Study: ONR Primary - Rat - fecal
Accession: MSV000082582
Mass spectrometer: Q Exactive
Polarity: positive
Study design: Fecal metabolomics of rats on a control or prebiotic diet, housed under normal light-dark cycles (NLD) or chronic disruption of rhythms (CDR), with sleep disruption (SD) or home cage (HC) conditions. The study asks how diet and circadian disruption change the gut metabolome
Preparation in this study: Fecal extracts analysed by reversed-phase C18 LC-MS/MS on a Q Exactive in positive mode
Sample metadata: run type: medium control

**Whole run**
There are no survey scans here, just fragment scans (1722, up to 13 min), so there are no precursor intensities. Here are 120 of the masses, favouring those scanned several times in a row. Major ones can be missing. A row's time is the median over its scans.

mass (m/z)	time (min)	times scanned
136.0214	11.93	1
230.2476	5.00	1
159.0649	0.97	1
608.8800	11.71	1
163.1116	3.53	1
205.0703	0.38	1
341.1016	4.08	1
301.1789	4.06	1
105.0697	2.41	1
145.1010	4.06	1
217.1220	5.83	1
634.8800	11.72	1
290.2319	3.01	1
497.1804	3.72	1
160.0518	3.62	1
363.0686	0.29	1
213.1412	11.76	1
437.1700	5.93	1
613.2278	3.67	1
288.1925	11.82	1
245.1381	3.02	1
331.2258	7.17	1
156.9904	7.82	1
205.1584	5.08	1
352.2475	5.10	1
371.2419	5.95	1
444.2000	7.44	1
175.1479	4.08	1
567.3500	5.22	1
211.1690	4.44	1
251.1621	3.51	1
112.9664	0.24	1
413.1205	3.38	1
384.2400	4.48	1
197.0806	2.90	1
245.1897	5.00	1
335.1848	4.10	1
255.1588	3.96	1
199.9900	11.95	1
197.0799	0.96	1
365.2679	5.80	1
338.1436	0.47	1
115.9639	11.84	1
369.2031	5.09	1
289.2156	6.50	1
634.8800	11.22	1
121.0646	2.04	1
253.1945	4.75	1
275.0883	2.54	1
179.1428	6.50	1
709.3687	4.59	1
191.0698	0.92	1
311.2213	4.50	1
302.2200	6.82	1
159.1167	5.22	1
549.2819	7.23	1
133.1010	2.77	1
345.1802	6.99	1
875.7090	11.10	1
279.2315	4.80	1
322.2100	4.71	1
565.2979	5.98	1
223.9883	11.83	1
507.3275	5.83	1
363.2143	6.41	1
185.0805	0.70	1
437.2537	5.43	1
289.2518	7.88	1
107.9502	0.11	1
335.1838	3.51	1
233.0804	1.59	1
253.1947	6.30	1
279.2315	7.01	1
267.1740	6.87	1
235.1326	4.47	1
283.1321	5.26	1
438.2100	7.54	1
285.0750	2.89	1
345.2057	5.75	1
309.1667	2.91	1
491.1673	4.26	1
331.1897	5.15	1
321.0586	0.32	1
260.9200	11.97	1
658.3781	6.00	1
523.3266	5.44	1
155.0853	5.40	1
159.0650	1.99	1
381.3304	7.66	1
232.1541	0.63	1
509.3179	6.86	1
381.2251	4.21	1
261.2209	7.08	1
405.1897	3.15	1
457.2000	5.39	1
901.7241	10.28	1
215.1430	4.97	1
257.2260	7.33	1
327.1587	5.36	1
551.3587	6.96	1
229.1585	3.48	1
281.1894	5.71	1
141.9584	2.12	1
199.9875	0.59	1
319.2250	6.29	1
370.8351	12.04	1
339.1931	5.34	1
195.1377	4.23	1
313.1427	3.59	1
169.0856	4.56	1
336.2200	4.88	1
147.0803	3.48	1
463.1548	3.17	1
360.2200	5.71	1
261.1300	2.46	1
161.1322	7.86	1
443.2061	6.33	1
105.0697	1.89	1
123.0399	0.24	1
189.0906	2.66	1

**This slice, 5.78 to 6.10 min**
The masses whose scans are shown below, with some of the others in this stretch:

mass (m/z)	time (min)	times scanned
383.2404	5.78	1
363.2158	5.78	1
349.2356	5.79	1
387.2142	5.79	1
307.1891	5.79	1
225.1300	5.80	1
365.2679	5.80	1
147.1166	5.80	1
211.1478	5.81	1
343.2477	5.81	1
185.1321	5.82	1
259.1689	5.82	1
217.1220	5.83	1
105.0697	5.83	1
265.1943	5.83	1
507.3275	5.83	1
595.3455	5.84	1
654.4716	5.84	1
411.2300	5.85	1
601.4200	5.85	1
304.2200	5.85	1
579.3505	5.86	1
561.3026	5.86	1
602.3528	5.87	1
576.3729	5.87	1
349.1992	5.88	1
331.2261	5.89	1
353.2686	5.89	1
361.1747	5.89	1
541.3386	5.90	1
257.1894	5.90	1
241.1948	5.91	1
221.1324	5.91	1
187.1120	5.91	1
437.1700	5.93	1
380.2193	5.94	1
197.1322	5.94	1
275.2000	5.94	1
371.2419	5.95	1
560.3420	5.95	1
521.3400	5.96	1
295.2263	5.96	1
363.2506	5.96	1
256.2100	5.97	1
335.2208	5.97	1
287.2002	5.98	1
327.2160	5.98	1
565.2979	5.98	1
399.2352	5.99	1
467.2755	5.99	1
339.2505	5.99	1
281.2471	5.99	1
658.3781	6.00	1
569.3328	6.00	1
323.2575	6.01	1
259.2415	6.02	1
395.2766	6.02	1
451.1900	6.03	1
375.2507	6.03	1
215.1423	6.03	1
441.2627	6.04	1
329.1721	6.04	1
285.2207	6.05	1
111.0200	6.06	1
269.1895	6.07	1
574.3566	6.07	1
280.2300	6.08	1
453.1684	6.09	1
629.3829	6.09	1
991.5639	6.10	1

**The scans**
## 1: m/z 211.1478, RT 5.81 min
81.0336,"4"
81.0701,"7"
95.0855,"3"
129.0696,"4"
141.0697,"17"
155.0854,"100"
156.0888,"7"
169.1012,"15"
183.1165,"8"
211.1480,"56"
Ion formula C16H19+; adduct and structure open.
Peaks: 211.1480: C16H19+ precursor | 183.1165: C14H15+ (C2H4 lost) | 169.1012: C13H13+ (C3H6 lost) | 155.0854: C12H11+ (C4H8 lost) | 141.0697: C11H9+ (C5H10 lost) | 129.0696: C10H9+ (C6H10 lost) | 81.0701: C6H9+

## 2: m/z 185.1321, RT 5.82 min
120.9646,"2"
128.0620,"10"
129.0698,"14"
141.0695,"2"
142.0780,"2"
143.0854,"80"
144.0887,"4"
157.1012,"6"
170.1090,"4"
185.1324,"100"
Ion formula C14H17+; adduct and structure open.
Peaks: 185.1324: C14H17+ precursor | 157.1012: C12H13+ (C2H4 lost) | 143.0854: C11H11+ (C3H6 lost) | 129.0698: C10H9+ (C4H8 lost) | 128.0620: C10H8+•

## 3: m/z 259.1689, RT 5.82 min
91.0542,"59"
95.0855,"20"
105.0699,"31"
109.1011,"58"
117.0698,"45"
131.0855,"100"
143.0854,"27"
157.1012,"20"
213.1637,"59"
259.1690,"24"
C17H23O2+; most likely C17H22O2 as [M+H]+. No structure assigned.
Peaks: 259.1690: C17H23O2+ precursor | 213.1637: C16H21+ (CH2O2 lost) | 157.1012: C12H13+ | 143.0854: C11H11+ | 131.0855: C10H11+ | 117.0698: C9H9+ | 109.1011: C8H13+ | 105.0699: C8H9+ | 95.0855: C7H11+ | 91.0542: C7H7+
Chance of each structure for C17H22O2 [M+H]+: CC1(C(=O)O)CCCC2(C)c3ccccc3CCC12, p=0.10 | CC1(C)CCCC2(C(=O)O)c3ccccc3CCC12, p=0.06 | CC1(C)CC2CCCCC2(C(=O)O)c2ccccc21, p=0.04 | C=C1CCC2C(OC(=O)C23CC3C)C2C(=C)CCC12, p=0.03 | other, p=0.77

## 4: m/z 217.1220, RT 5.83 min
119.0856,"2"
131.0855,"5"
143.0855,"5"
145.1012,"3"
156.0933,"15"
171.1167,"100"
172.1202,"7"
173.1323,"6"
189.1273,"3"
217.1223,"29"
Ion formula C14H17O2+; adduct and structure open.
Peaks: 217.1223: C14H17O2+ precursor | 173.1323: C13H17+ (CO2 lost) | 171.1167: C13H15+ (CH2O2 lost) | 156.0933: C12H12+• | 143.0855: C11H11+ (C3H6O2 lost) | 131.0855: C10H11+ (C4H6O2 lost)

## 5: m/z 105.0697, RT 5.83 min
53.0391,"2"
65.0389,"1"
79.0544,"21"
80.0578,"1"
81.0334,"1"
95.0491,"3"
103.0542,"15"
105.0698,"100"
Ion formula C8H9+; adduct and structure open.
Peaks: 105.0698: C8H9+ precursor | 79.0544: C6H7+ (C2H2 lost) | 65.0389: C5H5+ (C3H4 lost) | 53.0391: C4H5+ (C4H4 lost)

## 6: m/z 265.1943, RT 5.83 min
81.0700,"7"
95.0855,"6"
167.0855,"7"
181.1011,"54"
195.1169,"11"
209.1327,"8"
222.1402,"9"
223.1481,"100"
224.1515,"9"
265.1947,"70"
Ion formula C20H25+; adduct and structure open.
Peaks: 265.1947: C20H25+ precursor | 223.1481: C17H19+ (C3H6 lost) | 209.1327: C16H17+ (C4H8 lost) | 195.1169: C15H15+ (C5H10 lost) | 181.1011: C14H13+ (C6H12 lost) | 167.0855: C13H11+ (C7H14 lost) | 95.0855: C7H11+ | 81.0700: C6H9+

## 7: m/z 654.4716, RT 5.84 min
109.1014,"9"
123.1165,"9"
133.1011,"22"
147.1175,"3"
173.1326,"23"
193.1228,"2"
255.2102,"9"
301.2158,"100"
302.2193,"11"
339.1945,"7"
C40H64NO6+; most likely C40H60O6 as [M+NH4]+. No structure assigned.
Peaks: 339.1945: C22H27O3+ | 301.2158: C20H29O2+ | 255.2102: C19H27+ | 173.1326: C13H17+ | 133.1011: C10H13+ | 123.1165: C9H15+ | 109.1014: C8H13+

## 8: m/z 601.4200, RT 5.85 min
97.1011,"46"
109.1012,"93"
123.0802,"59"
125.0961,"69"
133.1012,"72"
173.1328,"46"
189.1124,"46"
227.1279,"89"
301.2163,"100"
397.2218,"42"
The ion at 301.2163 would be the monomer if this is a proton-bound dimer. Formula candidates: C35H57N2O6+, score 0.69. If C35H57N2O6+: fragment formulas: 301.2163 C20H29O2+, 227.1279 C12H19O4+, 189.1124 C9H17O4+, 173.1328 C13H17+, 133.1012 C10H13+, 125.0961 C8H13O+, 123.0802 C8H11O+, 109.1012 C8H13+, 97.1011 C7H13+. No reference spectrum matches.

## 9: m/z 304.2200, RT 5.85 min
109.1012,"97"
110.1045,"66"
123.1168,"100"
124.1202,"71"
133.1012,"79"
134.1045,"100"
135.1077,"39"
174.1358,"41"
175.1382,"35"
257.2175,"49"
No formula scored well. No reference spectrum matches.

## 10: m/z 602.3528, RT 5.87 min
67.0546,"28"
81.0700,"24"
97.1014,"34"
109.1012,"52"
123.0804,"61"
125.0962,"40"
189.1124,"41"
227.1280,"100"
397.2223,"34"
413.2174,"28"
C30H52NO11+; most likely C30H48O11 as [M+NH4]+. No structure assigned.
Peaks: 413.2174: C21H33O8+ | 397.2223: C21H33O7+ | 227.1280: C12H19O4+ | 189.1124: C9H17O4+ | 125.0962: C8H13O+ | 123.0804: C8H11O+ | 109.1012: C8H13+ | 97.1014: C7H13+ | 81.0700: C6H9+ | 67.0546: C5H7+

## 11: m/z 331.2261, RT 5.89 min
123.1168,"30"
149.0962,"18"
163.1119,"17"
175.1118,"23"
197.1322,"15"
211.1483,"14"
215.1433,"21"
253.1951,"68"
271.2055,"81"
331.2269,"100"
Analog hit: 7-hydroxy-1,4a-dimethyl-9-oxo-7-propan-2-yl-2,3,4,4b,5,6,10,10a-octahydrophenanthrene-1-carboxylic acid | CC(C)C1(O)C=C2C(=O)CC3C(C)(C(=O)O)CCCC3(C)C2CC1 | [M+H-H2O]+ | delta +14.0157 | +CH2. Ion formula C21H31O3+. Suggests one more CH2 (methylated form or homolog). The formula is firmer than the structure.
Peaks: 331.2269: C21H31O3+ precursor | 271.2055: C19H27O+ (C2H4O2 lost) | 253.1951: C19H25+ (C2H6O3 lost) | 215.1433: C15H19O+ | 211.1483: C16H19+ | 197.1322: C15H17+ | 175.1118: C12H15O+ | 163.1119: C11H15O+ | 149.0962: C10H13O+ | 123.1168: C9H15+

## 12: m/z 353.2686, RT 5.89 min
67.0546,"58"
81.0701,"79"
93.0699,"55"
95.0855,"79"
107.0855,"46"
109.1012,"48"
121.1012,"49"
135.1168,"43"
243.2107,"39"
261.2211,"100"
Lipid MG 18:3 (C21H36O4, [M+H]+); chains and positions are not fixed.
Peaks: 261.2211: C18H29O+ (C3H8O3 lost) | 243.2107: C18H27+ | 135.1168: C10H15+ | 121.1012: C9H13+ | 109.1012: C8H13+ | 107.0855: C8H11+ | 95.0855: C7H11+ | 93.0699: C7H9+ | 81.0701: C6H9+ | 67.0546: C5H7+

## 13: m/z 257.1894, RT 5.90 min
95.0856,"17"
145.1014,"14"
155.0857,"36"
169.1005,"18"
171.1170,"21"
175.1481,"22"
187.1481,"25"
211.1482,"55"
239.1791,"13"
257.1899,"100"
Ion formula C18H25O+; adduct and structure open.
Peaks: 257.1899: C18H25O+ precursor | 239.1791: C18H23+ (H2O lost) | 211.1482: C16H19+ (C2H6O lost) | 187.1481: C14H19+ (C4H6O lost) | 175.1481: C13H19+ (C5H6O lost) | 171.1170: C13H15+ (C5H10O lost) | 169.1005: C13H13+ (C5H12O lost) | 155.0857: C12H11+ | 145.1014: C11H13+ | 95.0856: C7H11+

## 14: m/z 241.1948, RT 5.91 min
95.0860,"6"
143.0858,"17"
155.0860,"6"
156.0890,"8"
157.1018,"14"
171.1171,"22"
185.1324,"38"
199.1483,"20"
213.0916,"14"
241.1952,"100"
Ion formula C18H25+; adduct and structure open.
Peaks: 241.1952: C18H25+ precursor | 199.1483: C15H19+ (C3H6 lost) | 185.1324: C14H17+ (C4H8 lost) | 171.1171: C13H15+ (C5H10 lost) | 157.1018: C12H13+ (C6H12 lost) | 155.0860: C12H11+ (C6H14 lost) | 143.0858: C11H11+ (C7H14 lost) | 95.0860: C7H11+

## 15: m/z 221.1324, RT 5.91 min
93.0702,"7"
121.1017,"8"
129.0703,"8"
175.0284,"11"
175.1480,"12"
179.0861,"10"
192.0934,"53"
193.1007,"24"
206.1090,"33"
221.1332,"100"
Tentative composition C17H17+.
Peaks: 221.1332: C17H17+ precursor | 206.1090: C16H14+• | 193.1007: C15H13+ (C2H4 lost) | 192.0934: C15H12+• | 179.0861: C14H11+ (C3H6 lost) | 129.0703: C10H9+ (C7H8 lost) | 121.1017: C9H13+ | 93.0702: C7H9+

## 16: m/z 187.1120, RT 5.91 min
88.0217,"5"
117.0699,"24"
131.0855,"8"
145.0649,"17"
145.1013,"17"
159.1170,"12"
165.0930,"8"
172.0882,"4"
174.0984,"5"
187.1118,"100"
Ion formula C13H15O+; adduct and structure open.
Peaks: 187.1118: C13H15O+ precursor | 172.0882: C12H12O+• | 159.1170: C12H15+ (CO lost) | 145.1013: C11H13+ (C2H2O lost) | 145.0649: C10H9O+ (C3H6 lost) | 131.0855: C10H11+ (C3H4O lost) | 117.0699: C9H9+ (C4H6O lost)

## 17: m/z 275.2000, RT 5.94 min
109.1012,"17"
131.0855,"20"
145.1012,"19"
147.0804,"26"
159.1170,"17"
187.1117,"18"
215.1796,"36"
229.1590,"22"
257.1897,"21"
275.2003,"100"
Ion formula C18H27O2+; adduct and structure open.
Peaks: 275.2003: C18H27O2+ precursor | 257.1897: C18H25O+ (H2O lost) | 229.1590: C16H21O+ (C2H6O lost) | 215.1796: C16H23+ (C2H4O2 lost) | 187.1117: C13H15O+ (C5H12O lost) | 159.1170: C12H15+ | 147.0804: C10H11O+ | 145.1012: C11H13+ | 131.0855: C10H11+ | 109.1012: C8H13+

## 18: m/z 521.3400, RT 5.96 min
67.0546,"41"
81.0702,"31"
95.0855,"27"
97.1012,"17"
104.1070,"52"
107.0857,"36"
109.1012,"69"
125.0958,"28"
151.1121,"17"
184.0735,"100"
Formula candidates: C29H49N2O4S+, score 0.50. If C29H49N2O4S+: fragments: 151.1121 C10H15O+, 125.0958 C8H13O+, 109.1012 C8H13+, 107.0857 C8H11+, 104.1070 C5H14NO+, 97.1012 C7H13+, 95.0855 C7H11+, 81.0702 C6H9+, 67.0546 C5H7+. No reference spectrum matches.

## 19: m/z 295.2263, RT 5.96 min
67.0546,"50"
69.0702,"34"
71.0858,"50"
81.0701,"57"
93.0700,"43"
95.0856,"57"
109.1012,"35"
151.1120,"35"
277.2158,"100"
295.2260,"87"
Ion formula C18H31O3+; adduct and structure open.
Peaks: 295.2260: C18H31O3+ precursor | 277.2158: C18H29O2+ (H2O lost) | 151.1120: C10H15O+ | 109.1012: C8H13+ | 95.0856: C7H11+ | 93.0700: C7H9+ | 81.0701: C6H9+ | 71.0858: C5H11+ | 69.0702: C5H9+ | 67.0546: C5H7+

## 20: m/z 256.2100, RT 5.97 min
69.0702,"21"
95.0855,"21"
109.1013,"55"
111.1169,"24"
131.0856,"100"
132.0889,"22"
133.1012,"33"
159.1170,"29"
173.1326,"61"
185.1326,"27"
Low-mass fragments fit 111.1169 C8H15+, 109.1013 C8H13+, 95.0855 C7H11+, 69.0702 C5H9+. No formula scored well. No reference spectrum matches.

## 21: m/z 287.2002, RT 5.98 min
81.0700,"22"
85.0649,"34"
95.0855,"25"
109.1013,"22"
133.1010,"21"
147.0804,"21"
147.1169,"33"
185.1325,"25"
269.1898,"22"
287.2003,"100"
Ion formula C19H27O2+; adduct and structure open.
Peaks: 287.2003: C19H27O2+ precursor | 269.1898: C19H25O+ (H2O lost) | 185.1325: C14H17+ | 147.1169: C11H15+ | 147.0804: C10H11O+ | 133.1010: C10H13+ | 109.1013: C8H13+ | 95.0855: C7H11+ | 85.0649: C5H9O+ | 81.0700: C6H9+

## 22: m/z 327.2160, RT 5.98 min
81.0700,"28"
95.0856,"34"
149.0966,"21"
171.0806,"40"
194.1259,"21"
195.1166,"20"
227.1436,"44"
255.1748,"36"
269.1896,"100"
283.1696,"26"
Ion formula C18H31O5+; adduct and structure open. This ion alone may not settle the call.
Peaks: 255.1748: C18H23O+ | 227.1436: C16H19O+ | 195.1166: C15H15+ | 171.0806: C12H11O+ | 149.0966: C10H13O+ | 95.0856: C7H11+ | 81.0700: C6H9+

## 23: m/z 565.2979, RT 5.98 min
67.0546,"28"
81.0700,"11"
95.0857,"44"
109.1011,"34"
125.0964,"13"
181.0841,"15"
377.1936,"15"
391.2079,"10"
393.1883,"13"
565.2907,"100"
Low-mass fragments fit 125.0964 C8H13O+, 109.1011 C8H13+, 95.0857 C7H11+, 81.0700 C6H9+, 67.0546 C5H7+. Formula candidates: C28H46NaO10+, score 0.24. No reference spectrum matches.

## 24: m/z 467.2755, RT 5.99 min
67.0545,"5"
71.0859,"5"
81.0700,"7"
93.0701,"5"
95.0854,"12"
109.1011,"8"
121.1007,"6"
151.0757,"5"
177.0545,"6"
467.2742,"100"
Tentative composition C22H44O8P+. This scan alone may not settle the call.
Peaks: 467.2742: C22H44O8P+ precursor | 177.0545: C10H9O3+ | 151.0757: C9H11O2+ | 121.1007: C9H13+ | 109.1011: C8H13+ | 95.0854: C7H11+ | 93.0701: C7H9+ | 81.0700: C6H9+ | 71.0859: C5H11+ | 67.0545: C5H7+

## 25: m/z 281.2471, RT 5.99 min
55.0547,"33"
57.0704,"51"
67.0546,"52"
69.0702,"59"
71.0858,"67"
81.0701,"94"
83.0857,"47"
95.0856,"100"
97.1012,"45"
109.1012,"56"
Ion formula C18H33O2+; adduct and structure open. Class: Fatty Acyls.
Peaks: 109.1012: C8H13+ | 97.1012: C7H13+ | 95.0856: C7H11+ | 83.0857: C6H11+ | 81.0701: C6H9+ | 71.0858: C5H11+ | 69.0702: C5H9+ | 67.0546: C5H7+ | 57.0704: C4H9+ | 55.0547: C4H7+

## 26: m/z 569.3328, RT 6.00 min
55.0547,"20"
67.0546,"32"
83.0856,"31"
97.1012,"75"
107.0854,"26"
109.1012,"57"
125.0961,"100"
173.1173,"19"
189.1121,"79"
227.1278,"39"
Low-mass fragments fit 173.1173 C9H17O3+, 125.0961 C8H13O+, 109.1012 C8H13+, 107.0854 C8H11+, 97.1012 C7H13+, 83.0856 C6H11+, 67.0546 C5H7+, 55.0547 C4H7+. Formula candidates: C30H49O10+, score 0.26; C31H45N4O6+, score 0.09. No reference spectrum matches.

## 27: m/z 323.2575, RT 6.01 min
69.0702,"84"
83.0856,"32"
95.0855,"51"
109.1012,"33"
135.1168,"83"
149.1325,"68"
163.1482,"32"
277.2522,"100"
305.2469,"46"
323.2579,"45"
C20H35O3+; most likely C20H34O3 as [M+H]+. No structure assigned.
Peaks: 323.2579: C20H35O3+ precursor | 305.2469: C20H33O2+ (H2O lost) | 277.2522: C19H33O+ (CH2O2 lost) | 163.1482: C12H19+ | 149.1325: C11H17+ | 135.1168: C10H15+ | 109.1012: C8H13+ | 95.0855: C7H11+ | 83.0856: C6H11+ | 69.0702: C5H9+
Chance of each structure for C20H34O3 [M+H]+: Imbricatolic Acid, C=C1CCC2C(C)(C(=O)O)CCCC2(C)C1CCC(C)CCO, p=0.13 | other, p=0.87

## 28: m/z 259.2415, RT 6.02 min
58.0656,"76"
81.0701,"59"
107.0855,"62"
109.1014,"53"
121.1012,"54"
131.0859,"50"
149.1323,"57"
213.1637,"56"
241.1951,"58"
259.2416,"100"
Tentative composition C19H31+. The call may need more than this one scan.
Peaks: 259.2416: C19H31+ precursor | 149.1323: C11H17+ | 131.0859: C10H11+ | 121.1012: C9H13+ | 109.1014: C8H13+ | 107.0855: C8H11+ | 81.0701: C6H9+

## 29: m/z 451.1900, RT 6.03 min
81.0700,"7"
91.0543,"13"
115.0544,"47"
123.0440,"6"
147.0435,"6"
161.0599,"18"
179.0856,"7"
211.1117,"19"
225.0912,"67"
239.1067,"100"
Low-mass fragments fit 123.0440 C7H7O2+, 115.0544 C9H7+, 91.0543 C7H7+, 81.0700 C6H9+. No formula scored well. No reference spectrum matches.

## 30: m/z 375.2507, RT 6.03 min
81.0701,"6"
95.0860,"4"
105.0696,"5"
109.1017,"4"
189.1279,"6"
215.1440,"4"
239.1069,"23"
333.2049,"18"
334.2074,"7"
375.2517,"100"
Tentative composition C23H35O4+. This scan alone may not settle the call.
Peaks: 375.2517: C23H35O4+ precursor | 333.2049: C20H29O4+ (C3H6 lost) | 215.1440: C15H19O+ | 189.1279: C13H17O+ | 109.1017: C8H13+ | 105.0696: C8H9+ | 95.0860: C7H11+ | 81.0701: C6H9+

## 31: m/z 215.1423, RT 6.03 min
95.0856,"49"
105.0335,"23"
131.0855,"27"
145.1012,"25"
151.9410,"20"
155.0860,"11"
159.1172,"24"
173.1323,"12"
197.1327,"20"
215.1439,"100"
Ion formula C15H19O+; adduct and structure open.
Peaks: 215.1439: C15H19O+ precursor | 197.1327: C15H17+ (H2O lost) | 173.1323: C13H17+ (C2H2O lost) | 159.1172: C12H15+ (C3H4O lost) | 155.0860: C12H11+ (C3H8O lost) | 145.1012: C11H13+ (C4H6O lost) | 131.0855: C10H11+ (C5H8O lost) | 105.0335: C7H5O+ | 95.0856: C7H11+

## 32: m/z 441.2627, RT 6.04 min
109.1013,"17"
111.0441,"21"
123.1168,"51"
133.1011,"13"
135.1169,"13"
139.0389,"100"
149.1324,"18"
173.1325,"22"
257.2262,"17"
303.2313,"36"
Ion formula C27H37O5+; adduct and structure open.
Peaks: 303.2313: C20H31O2+ | 257.2262: C19H29+ | 173.1325: C13H17+ | 149.1324: C11H17+ | 139.0389: C7H7O3+ | 135.1169: C10H15+ | 133.1011: C10H13+ | 123.1168: C9H15+ | 111.0441: C6H7O2+ | 109.1013: C8H13+

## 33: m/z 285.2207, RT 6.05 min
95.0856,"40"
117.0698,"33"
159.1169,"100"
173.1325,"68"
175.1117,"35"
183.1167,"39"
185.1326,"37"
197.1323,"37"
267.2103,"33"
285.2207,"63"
Ion formula C20H29O+; adduct and structure open.
Peaks: 285.2207: C20H29O+ precursor | 267.2103: C20H27+ (H2O lost) | 197.1323: C15H17+ (C5H12O lost) | 185.1326: C14H17+ | 183.1167: C14H15+ | 175.1117: C12H15O+ | 173.1325: C13H17+ | 159.1169: C12H15+ | 117.0698: C9H9+ | 95.0856: C7H11+

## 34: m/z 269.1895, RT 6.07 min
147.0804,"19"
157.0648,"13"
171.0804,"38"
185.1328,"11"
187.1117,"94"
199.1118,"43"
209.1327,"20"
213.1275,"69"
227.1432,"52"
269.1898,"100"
Ion formula C19H25O+; adduct and structure open. Class: Prenol lipids.
Peaks: 269.1898: C19H25O+ precursor | 227.1432: C16H19O+ (C3H6 lost) | 213.1275: C15H17O+ (C4H8 lost) | 209.1327: C16H17+ (C3H8O lost) | 199.1118: C14H15O+ (C5H10 lost) | 187.1117: C13H15O+ (C6H10 lost) | 185.1328: C14H17+ (C5H8O lost) | 171.0804: C12H11O+ (C7H14 lost) | 157.0648: C11H9O+ | 147.0804: C10H11O+

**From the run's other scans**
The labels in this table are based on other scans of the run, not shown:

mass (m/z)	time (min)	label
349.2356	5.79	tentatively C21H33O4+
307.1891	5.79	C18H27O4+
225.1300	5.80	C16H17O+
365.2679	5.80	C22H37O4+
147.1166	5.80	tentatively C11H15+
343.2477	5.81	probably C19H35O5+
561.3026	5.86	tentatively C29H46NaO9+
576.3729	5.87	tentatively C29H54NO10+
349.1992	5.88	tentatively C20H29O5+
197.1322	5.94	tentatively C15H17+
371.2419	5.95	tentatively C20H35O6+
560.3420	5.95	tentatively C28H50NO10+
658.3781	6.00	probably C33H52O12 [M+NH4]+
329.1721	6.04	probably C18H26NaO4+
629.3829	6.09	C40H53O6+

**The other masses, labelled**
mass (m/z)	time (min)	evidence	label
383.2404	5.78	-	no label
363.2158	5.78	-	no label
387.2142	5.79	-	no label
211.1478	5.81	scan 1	C16H19+
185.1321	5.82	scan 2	C14H17+
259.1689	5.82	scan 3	probably C17H22O2 [M+H]+
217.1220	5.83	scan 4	C14H17O2+
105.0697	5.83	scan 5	C8H9+
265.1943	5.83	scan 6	C20H25+
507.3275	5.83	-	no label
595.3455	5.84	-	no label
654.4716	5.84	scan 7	probably C40H60O6 [M+NH4]+
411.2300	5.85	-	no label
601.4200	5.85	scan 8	no label
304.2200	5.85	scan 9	no label
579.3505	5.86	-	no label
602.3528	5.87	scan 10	probably C30H48O11 [M+NH4]+
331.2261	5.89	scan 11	C21H31O3+
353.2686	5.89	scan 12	MG 18:3, C21H36O4 [M+H]+
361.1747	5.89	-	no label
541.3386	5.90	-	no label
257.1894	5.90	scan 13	C18H25O+
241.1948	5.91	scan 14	C18H25+
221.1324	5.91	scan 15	tentatively C17H17+
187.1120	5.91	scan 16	C13H15O+
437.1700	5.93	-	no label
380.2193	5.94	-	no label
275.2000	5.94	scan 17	C18H27O2+
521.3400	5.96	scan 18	no label
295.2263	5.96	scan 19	C18H31O3+
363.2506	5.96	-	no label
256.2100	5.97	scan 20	no label
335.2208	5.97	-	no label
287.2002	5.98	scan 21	C19H27O2+
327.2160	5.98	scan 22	probably C18H31O5+
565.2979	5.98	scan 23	no label
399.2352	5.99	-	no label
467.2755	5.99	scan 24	tentatively C22H44O8P+
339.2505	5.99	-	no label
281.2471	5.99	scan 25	C18H33O2+
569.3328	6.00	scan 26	no label
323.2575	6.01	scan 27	probably C20H34O3 [M+H]+
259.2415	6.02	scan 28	tentatively C19H31+
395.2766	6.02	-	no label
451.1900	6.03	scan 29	no label
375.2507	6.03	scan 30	tentatively C23H35O4+
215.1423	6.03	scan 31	C15H19O+
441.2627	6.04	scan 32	C27H37O5+
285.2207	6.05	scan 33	C20H29O+
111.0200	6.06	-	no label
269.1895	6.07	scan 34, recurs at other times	C19H25O+ (perhaps background, or a peak's tail)
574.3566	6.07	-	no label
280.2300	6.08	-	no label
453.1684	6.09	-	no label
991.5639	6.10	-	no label